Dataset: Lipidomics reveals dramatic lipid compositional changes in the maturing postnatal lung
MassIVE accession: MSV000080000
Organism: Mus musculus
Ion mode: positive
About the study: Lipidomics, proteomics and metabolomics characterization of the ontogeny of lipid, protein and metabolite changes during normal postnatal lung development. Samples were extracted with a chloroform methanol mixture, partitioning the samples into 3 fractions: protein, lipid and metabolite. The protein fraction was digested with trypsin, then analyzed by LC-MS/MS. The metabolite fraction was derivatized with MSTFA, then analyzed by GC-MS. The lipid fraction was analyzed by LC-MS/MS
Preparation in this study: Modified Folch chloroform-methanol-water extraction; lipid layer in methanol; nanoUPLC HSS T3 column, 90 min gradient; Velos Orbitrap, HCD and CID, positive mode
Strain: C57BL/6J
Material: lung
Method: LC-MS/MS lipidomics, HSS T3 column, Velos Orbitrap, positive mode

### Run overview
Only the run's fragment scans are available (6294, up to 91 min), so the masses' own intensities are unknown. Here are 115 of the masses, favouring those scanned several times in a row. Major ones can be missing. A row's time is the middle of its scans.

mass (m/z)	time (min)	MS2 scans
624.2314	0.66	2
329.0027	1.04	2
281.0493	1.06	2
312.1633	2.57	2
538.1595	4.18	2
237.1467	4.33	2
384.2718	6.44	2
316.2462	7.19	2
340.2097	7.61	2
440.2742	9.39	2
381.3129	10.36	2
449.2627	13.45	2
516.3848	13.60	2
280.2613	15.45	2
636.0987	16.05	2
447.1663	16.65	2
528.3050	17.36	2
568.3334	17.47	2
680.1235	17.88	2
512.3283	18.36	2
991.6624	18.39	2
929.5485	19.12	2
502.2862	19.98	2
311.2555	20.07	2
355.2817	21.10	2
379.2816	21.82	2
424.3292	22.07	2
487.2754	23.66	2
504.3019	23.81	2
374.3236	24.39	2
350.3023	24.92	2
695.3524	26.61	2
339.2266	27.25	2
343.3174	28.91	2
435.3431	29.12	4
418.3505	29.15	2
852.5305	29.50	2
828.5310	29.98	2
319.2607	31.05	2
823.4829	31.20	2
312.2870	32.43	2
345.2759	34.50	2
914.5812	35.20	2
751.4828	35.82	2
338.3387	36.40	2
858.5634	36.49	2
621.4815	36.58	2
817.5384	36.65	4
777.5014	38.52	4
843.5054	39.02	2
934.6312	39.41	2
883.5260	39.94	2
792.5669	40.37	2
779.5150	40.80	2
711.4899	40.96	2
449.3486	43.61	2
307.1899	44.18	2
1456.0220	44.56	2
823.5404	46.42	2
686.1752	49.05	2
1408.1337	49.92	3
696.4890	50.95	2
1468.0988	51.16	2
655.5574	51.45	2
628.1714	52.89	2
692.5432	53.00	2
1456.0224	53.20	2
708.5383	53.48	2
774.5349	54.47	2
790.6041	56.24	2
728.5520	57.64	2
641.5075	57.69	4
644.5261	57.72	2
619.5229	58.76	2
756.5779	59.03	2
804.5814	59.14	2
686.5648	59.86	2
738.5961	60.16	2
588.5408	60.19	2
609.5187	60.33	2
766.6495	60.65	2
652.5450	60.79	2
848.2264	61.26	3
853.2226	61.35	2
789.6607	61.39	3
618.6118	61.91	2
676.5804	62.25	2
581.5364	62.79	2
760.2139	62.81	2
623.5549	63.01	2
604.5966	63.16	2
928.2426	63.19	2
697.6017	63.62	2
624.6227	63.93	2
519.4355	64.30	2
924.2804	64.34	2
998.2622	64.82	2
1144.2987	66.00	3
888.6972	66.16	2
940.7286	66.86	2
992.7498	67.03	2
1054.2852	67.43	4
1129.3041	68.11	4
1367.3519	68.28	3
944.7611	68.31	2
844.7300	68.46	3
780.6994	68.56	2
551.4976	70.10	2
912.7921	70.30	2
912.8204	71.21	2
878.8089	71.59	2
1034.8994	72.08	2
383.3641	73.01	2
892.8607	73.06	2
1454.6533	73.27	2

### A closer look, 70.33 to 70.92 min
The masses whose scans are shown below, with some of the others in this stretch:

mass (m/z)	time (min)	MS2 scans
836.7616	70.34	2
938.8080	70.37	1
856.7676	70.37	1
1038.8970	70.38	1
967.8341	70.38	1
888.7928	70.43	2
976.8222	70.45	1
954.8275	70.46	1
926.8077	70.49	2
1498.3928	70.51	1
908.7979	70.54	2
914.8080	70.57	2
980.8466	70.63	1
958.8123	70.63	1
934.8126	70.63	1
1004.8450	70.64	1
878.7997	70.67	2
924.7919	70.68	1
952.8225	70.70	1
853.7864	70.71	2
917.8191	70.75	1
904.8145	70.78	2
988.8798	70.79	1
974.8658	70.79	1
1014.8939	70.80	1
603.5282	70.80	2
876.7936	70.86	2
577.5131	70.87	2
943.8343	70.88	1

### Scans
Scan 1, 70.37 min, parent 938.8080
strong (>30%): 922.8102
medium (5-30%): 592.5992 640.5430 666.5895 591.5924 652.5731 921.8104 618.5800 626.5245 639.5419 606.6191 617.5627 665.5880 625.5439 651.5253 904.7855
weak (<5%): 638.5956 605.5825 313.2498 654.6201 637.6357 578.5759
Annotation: Best ion formula, uncertain: C60H108NO6+. Much of the strong signal is not assigned to this ion.

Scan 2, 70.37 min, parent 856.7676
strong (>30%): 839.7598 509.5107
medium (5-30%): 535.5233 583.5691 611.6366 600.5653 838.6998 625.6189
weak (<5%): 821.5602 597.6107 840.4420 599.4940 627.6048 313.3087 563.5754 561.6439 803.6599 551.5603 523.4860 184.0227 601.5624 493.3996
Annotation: Best ion formula, uncertain: C55H102NO5+. Much of the strong signal is not assigned to this ion.

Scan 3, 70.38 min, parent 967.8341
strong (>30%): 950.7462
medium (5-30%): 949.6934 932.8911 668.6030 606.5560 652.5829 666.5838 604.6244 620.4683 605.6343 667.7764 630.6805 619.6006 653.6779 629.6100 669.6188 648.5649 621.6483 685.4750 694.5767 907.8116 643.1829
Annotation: Best ion formula, uncertain: C61H111N2O6+. Another ion of the same compound would help confirm this. Much of the strong signal is not assigned to this ion.

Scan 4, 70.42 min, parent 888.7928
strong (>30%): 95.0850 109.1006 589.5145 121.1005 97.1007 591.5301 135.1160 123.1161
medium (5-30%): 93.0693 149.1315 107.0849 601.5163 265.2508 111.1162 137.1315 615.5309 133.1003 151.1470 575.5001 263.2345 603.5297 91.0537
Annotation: Level 3: TG 53:3 | C56H102O6 | [M+NH4]+. Sum composition; the individual chains are not resolved.
Assigned peaks:
- 91.0537: C7H7+
- 93.0693: C7H9+
- 95.0850: C7H11+
- 97.1007: C7H13+
- 107.0849: C8H11+
- 109.1006: C8H13+
- 111.1162: C8H15+
- 121.1005: C9H13+
- 123.1161: C9H15+
- 133.1003: C10H13+
- 135.1160: C10H15+
- 137.1315: C10H17+
- 149.1315: C11H17+
- 151.1470: C11H19+
- 263.2345: C18H31O+
- 265.2508: C18H33O+
- 575.5001: C37H67O4+
- 589.5145: C38H69O4+
- 591.5301: C38H71O4+
- 601.5163: C39H69O4+
- 603.5297: C39H71O4+
- 615.5309: C40H71O4+

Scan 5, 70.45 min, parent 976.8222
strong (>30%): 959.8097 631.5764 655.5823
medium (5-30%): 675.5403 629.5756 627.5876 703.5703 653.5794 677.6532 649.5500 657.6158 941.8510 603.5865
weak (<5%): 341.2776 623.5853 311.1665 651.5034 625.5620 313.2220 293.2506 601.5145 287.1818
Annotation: Best ion formula, uncertain: C63H110NO6+. Confidence 0.87.
Assigned peaks:
- 627.5876: C39H79O5+
- 631.5764: C45H75O+
- 649.5500: C44H73O3+
- 655.5823: C40H79O6+
- 675.5403: C41H73NO6+•
- 677.6532: C48H85O+
- 703.5703: C43H77NO6+•

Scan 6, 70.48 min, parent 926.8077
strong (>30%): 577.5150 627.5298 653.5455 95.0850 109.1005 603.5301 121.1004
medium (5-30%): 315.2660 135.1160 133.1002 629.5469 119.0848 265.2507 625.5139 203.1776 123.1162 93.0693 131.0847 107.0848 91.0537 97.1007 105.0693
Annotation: [M+NH4]+ of TG 56:5, C59H104O6 (rule-based lipid annotation). Sum composition; the individual chains are not resolved.
Assigned peaks:
- 91.0537: C7H7+
- 93.0693: C7H9+
- 95.0850: C7H11+
- 97.1007: C7H13+
- 105.0693: C8H9+
- 107.0848: C8H11+
- 109.1005: C8H13+
- 119.0848: C9H11+
- 121.1004: C9H13+
- 123.1162: C9H15+
- 131.0847: C10H11+
- 133.1002: C10H13+
- 135.1160: C10H15+
- 203.1776: C15H23+
- 265.2507: C18H33O+
- 315.2660: C22H35O+
- 577.5150: C37H69O4+
- 603.5301: C39H71O4+
- 625.5139: C41H69O4+
- 627.5298: C41H71O4+
- 629.5469: C41H73O4+
- 653.5455: C43H73O4+

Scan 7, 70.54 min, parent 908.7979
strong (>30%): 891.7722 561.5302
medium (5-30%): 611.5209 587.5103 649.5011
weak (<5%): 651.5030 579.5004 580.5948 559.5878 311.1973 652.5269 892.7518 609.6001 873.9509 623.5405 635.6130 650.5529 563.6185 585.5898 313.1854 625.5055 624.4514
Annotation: Composition C59H106NO5+; not identified further. Another ion of the same compound would help confirm this. Confidence 0.92.
Assigned peaks:
- 611.5209: C40H69NO3+•
- 891.7722: C59H103O5+ (loss of NH3)

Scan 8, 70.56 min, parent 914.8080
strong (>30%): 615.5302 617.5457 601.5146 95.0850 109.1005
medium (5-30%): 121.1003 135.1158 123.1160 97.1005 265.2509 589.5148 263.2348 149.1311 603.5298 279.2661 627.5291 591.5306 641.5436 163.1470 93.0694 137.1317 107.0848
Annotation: triacylglycerol; TG 55:4; C58H104O6; [M+NH4]+. Only the total of carbons and double bonds is known.
Assigned peaks:
- 93.0694: C7H9+
- 95.0850: C7H11+
- 97.1005: C7H13+
- 107.0848: C8H11+
- 109.1005: C8H13+
- 121.1003: C9H13+
- 123.1160: C9H15+
- 135.1158: C10H15+
- 137.1317: C10H17+
- 149.1311: C11H17+
- 163.1470: C12H19+
- 263.2348: C18H31O+
- 265.2509: C18H33O+
- 279.2661: C19H35O+
- 589.5148: C38H69O4+
- 591.5306: C38H71O4+
- 601.5146: C39H69O4+
- 603.5298: C39H71O4+
- 615.5302: C40H71O4+
- 617.5457: C40H73O4+
- 627.5291: C41H71O4+
- 641.5436: C42H73O4+

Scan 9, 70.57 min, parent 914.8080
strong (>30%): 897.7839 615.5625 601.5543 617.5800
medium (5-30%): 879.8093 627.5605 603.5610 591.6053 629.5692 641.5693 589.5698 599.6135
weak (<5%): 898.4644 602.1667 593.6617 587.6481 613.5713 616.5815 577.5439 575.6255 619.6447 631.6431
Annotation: Best ion formula, uncertain: C58H108NO6+.

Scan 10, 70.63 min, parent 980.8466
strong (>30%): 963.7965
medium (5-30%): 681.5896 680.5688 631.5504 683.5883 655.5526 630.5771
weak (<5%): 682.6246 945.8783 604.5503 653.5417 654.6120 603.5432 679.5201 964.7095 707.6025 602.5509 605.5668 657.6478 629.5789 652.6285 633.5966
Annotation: Best ion formula, uncertain: C63H112NO6+. What was isolated is the M+2 isotope of that ion.

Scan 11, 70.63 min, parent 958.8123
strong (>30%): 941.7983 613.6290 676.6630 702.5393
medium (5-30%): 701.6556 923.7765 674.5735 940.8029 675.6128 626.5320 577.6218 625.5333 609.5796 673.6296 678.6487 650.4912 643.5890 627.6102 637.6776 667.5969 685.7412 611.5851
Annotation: Neutral losses: H2O to 940.8029, H2O + NH3 to 923.7765. No formula scored well. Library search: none.

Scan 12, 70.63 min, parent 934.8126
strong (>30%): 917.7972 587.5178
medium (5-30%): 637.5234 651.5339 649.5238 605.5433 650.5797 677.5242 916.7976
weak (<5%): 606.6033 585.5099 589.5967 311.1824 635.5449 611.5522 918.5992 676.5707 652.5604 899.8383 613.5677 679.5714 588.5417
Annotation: Best ion formula, uncertain: C61H108NO5+. A better scan would help confirm this.

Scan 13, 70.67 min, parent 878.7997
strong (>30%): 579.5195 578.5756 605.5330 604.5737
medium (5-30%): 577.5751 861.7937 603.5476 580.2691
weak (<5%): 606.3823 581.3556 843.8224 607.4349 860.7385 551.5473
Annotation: Best ion formula, uncertain: C55H106NO6+. What was isolated is the M+2 isotope of that ion. Confidence 0.65.

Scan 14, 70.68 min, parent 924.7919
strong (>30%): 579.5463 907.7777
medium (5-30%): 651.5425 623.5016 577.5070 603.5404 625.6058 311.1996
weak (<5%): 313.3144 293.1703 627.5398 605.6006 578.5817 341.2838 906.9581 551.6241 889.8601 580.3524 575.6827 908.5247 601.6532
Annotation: Likely formula C59H102O6 ([M+NH4]+, ion C59H106NO6+). Confidence 0.93. Class: Glycerolipids. A better scan would help confirm this.
Assigned peaks:
- 311.1996: C21H27O2+
- 579.5463: C41H71O+
- 623.5016: C41H67O4+

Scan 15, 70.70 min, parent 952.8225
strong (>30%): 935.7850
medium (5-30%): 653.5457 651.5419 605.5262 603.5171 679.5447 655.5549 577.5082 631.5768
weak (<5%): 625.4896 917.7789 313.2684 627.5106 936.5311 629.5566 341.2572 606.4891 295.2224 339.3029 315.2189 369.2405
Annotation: Composition C61H110NO6+; not identified further.

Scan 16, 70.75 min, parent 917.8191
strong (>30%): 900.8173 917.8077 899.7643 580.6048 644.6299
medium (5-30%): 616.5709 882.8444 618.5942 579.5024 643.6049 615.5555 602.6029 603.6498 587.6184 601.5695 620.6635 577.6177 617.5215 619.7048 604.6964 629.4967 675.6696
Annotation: Best ion formula, uncertain: C57H109N2O6+. Another ion of the same compound would help confirm this. Confidence 0.83.
Assigned peaks:
- 587.6184: C40H79N2+
- 603.6498: C41H83N2+
- 615.5555: C40H73NO3+•
- 617.5215: C38H69N2O4+
- 619.7048: C44H91+
- 644.6299: C43H82NO2+
- 675.6696: C44H87N2O2+
- 900.8173: C57H108N2O5+•

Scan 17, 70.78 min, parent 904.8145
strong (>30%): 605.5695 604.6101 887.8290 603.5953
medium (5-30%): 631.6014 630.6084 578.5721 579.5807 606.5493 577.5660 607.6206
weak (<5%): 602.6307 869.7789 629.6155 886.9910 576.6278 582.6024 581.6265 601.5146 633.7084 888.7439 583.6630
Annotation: Best ion formula, uncertain: C57H108NO6+. What was isolated is the M+2 isotope of that ion. Confidence 0.74.

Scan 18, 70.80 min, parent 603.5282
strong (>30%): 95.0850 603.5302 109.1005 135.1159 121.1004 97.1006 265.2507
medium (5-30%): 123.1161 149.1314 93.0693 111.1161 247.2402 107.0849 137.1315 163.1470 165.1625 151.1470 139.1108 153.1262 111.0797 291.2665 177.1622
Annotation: Composition C39H71O4+; not identified further. Confidence 1.00.
Assigned peaks:
- 93.0693: C7H9+
- 95.0850: C7H11+
- 97.1006: C7H13+
- 107.0849: C8H11+
- 109.1005: C8H13+
- 111.0797: C7H11O+
- 111.1161: C8H15+
- 121.1004: C9H13+
- 123.1161: C9H15+
- 135.1159: C10H15+
- 137.1315: C10H17+
- 139.1108: C9H15O+
- 149.1314: C11H17+
- 151.1470: C11H19+
- 153.1262: C10H17O+
- 163.1470: C12H19+
- 165.1625: C12H21+
- 177.1622: C13H21+
- 247.2402: C18H31+
- 265.2507: C18H33O+
- 291.2665: C20H35O+
- 603.5302: C39H71O4+ precursor

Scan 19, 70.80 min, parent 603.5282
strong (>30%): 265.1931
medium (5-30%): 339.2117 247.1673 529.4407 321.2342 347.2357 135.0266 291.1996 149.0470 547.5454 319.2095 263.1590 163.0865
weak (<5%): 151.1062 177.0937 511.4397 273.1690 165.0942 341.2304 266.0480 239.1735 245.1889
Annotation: Likely formula C39H72O5 ([M+H-H2O]+, ion C39H71O4+). A better scan would help confirm this. Confidence 0.90.
Assigned peaks:
- 247.1673: C16H23O2+
- 265.1931: C20H25+

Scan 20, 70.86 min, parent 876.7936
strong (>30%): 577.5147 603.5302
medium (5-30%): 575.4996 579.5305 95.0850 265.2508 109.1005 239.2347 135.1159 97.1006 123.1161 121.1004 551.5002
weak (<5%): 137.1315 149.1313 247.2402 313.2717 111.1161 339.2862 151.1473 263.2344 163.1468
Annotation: Level 3: TG 52:2 | C55H102O6 | [M+NH4]+. Sum composition; the individual chains are not resolved.
Assigned peaks:
- 95.0850: C7H11+
- 97.1006: C7H13+
- 109.1005: C8H13+
- 121.1004: C9H13+
- 123.1161: C9H15+
- 135.1159: C10H15+
- 137.1315: C10H17+
- 149.1313: C11H17+
- 239.2347: C16H31O+
- 265.2508: C18H33O+
- 551.5002: C35H67O4+
- 575.4996: C37H67O4+
- 577.5147: C37H69O4+
- 579.5305: C37H71O4+
- 603.5302: C39H71O4+

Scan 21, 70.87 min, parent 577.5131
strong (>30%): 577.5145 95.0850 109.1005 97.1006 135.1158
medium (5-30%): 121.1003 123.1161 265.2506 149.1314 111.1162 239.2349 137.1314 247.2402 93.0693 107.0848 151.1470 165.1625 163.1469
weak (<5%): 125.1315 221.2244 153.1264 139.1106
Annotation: Composition C37H69O4+; not identified further. Confidence 1.00.
Assigned peaks:
- 93.0693: C7H9+
- 95.0850: C7H11+
- 97.1006: C7H13+
- 107.0848: C8H11+
- 109.1005: C8H13+
- 111.1162: C8H15+
- 121.1003: C9H13+
- 123.1161: C9H15+
- 125.1315: C9H17+
- 135.1158: C10H15+
- 137.1314: C10H17+
- 149.1314: C11H17+
- 151.1470: C11H19+
- 153.1264: C10H17O+
- 163.1469: C12H19+
- 165.1625: C12H21+
- 221.2244: C16H29+
- 239.2349: C16H31O+
- 247.2402: C18H31+
- 265.2506: C18H33O+
- 577.5145: C37H69O4+ precursor

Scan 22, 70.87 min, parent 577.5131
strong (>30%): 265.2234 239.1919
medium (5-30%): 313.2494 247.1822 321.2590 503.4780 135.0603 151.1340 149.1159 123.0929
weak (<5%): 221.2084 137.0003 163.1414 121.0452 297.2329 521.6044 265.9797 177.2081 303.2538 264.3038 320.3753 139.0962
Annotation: Composition C37H69O4+; not identified further. A better scan would help confirm this.

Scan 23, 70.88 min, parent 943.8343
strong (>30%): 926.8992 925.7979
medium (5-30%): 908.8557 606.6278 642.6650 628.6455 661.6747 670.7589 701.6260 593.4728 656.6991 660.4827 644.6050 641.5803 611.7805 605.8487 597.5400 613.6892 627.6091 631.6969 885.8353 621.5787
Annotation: Best ion formula, uncertain: C59H111N2O6+. Another ion of the same compound would help confirm this.

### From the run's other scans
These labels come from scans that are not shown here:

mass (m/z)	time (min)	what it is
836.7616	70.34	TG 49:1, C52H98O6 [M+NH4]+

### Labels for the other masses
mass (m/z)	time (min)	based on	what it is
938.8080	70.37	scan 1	tentatively C60H108NO6+ (the spectrum may be mixed)
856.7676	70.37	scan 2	tentatively C55H102NO5+ (the spectrum may be mixed)
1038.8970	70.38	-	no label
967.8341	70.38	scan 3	tentatively C61H111N2O6+ (the spectrum may be mixed)
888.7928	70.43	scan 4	TG 53:3, C56H102O6 [M+NH4]+
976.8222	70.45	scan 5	tentatively C63H110NO6+
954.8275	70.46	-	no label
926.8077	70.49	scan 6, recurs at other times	TG 56:5, C59H104O6 [M+NH4]+ (perhaps background, or a peak's tail)
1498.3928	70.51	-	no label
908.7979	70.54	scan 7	probably C59H106NO5+
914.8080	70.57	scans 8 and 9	TG 55:4, C58H104O6 [M+NH4]+
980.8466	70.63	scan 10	perhaps an isotope peak of C63H112NO6+
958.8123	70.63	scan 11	no label
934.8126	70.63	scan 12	tentatively C61H108NO5+
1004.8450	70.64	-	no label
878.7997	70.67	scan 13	perhaps an isotope peak of C55H106NO6+
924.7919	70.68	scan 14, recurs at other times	probably C59H102O6 [M+NH4]+ (perhaps background, or a peak's tail)
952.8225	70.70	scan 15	probably C61H110NO6+
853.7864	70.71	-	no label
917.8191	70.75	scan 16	tentatively C57H109N2O6+
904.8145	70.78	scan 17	perhaps an isotope peak of C57H108NO6+
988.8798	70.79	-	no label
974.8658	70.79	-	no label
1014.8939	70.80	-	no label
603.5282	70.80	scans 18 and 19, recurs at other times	probably C39H72O5 [M+H-H2O]+ (perhaps background, or a peak's tail)
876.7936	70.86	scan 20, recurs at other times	TG 52:2, C55H102O6 [M+NH4]+ (perhaps background, or a peak's tail)
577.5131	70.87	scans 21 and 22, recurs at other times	C37H69O4+ (perhaps background, or a peak's tail)
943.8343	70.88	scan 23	tentatively C59H111N2O6+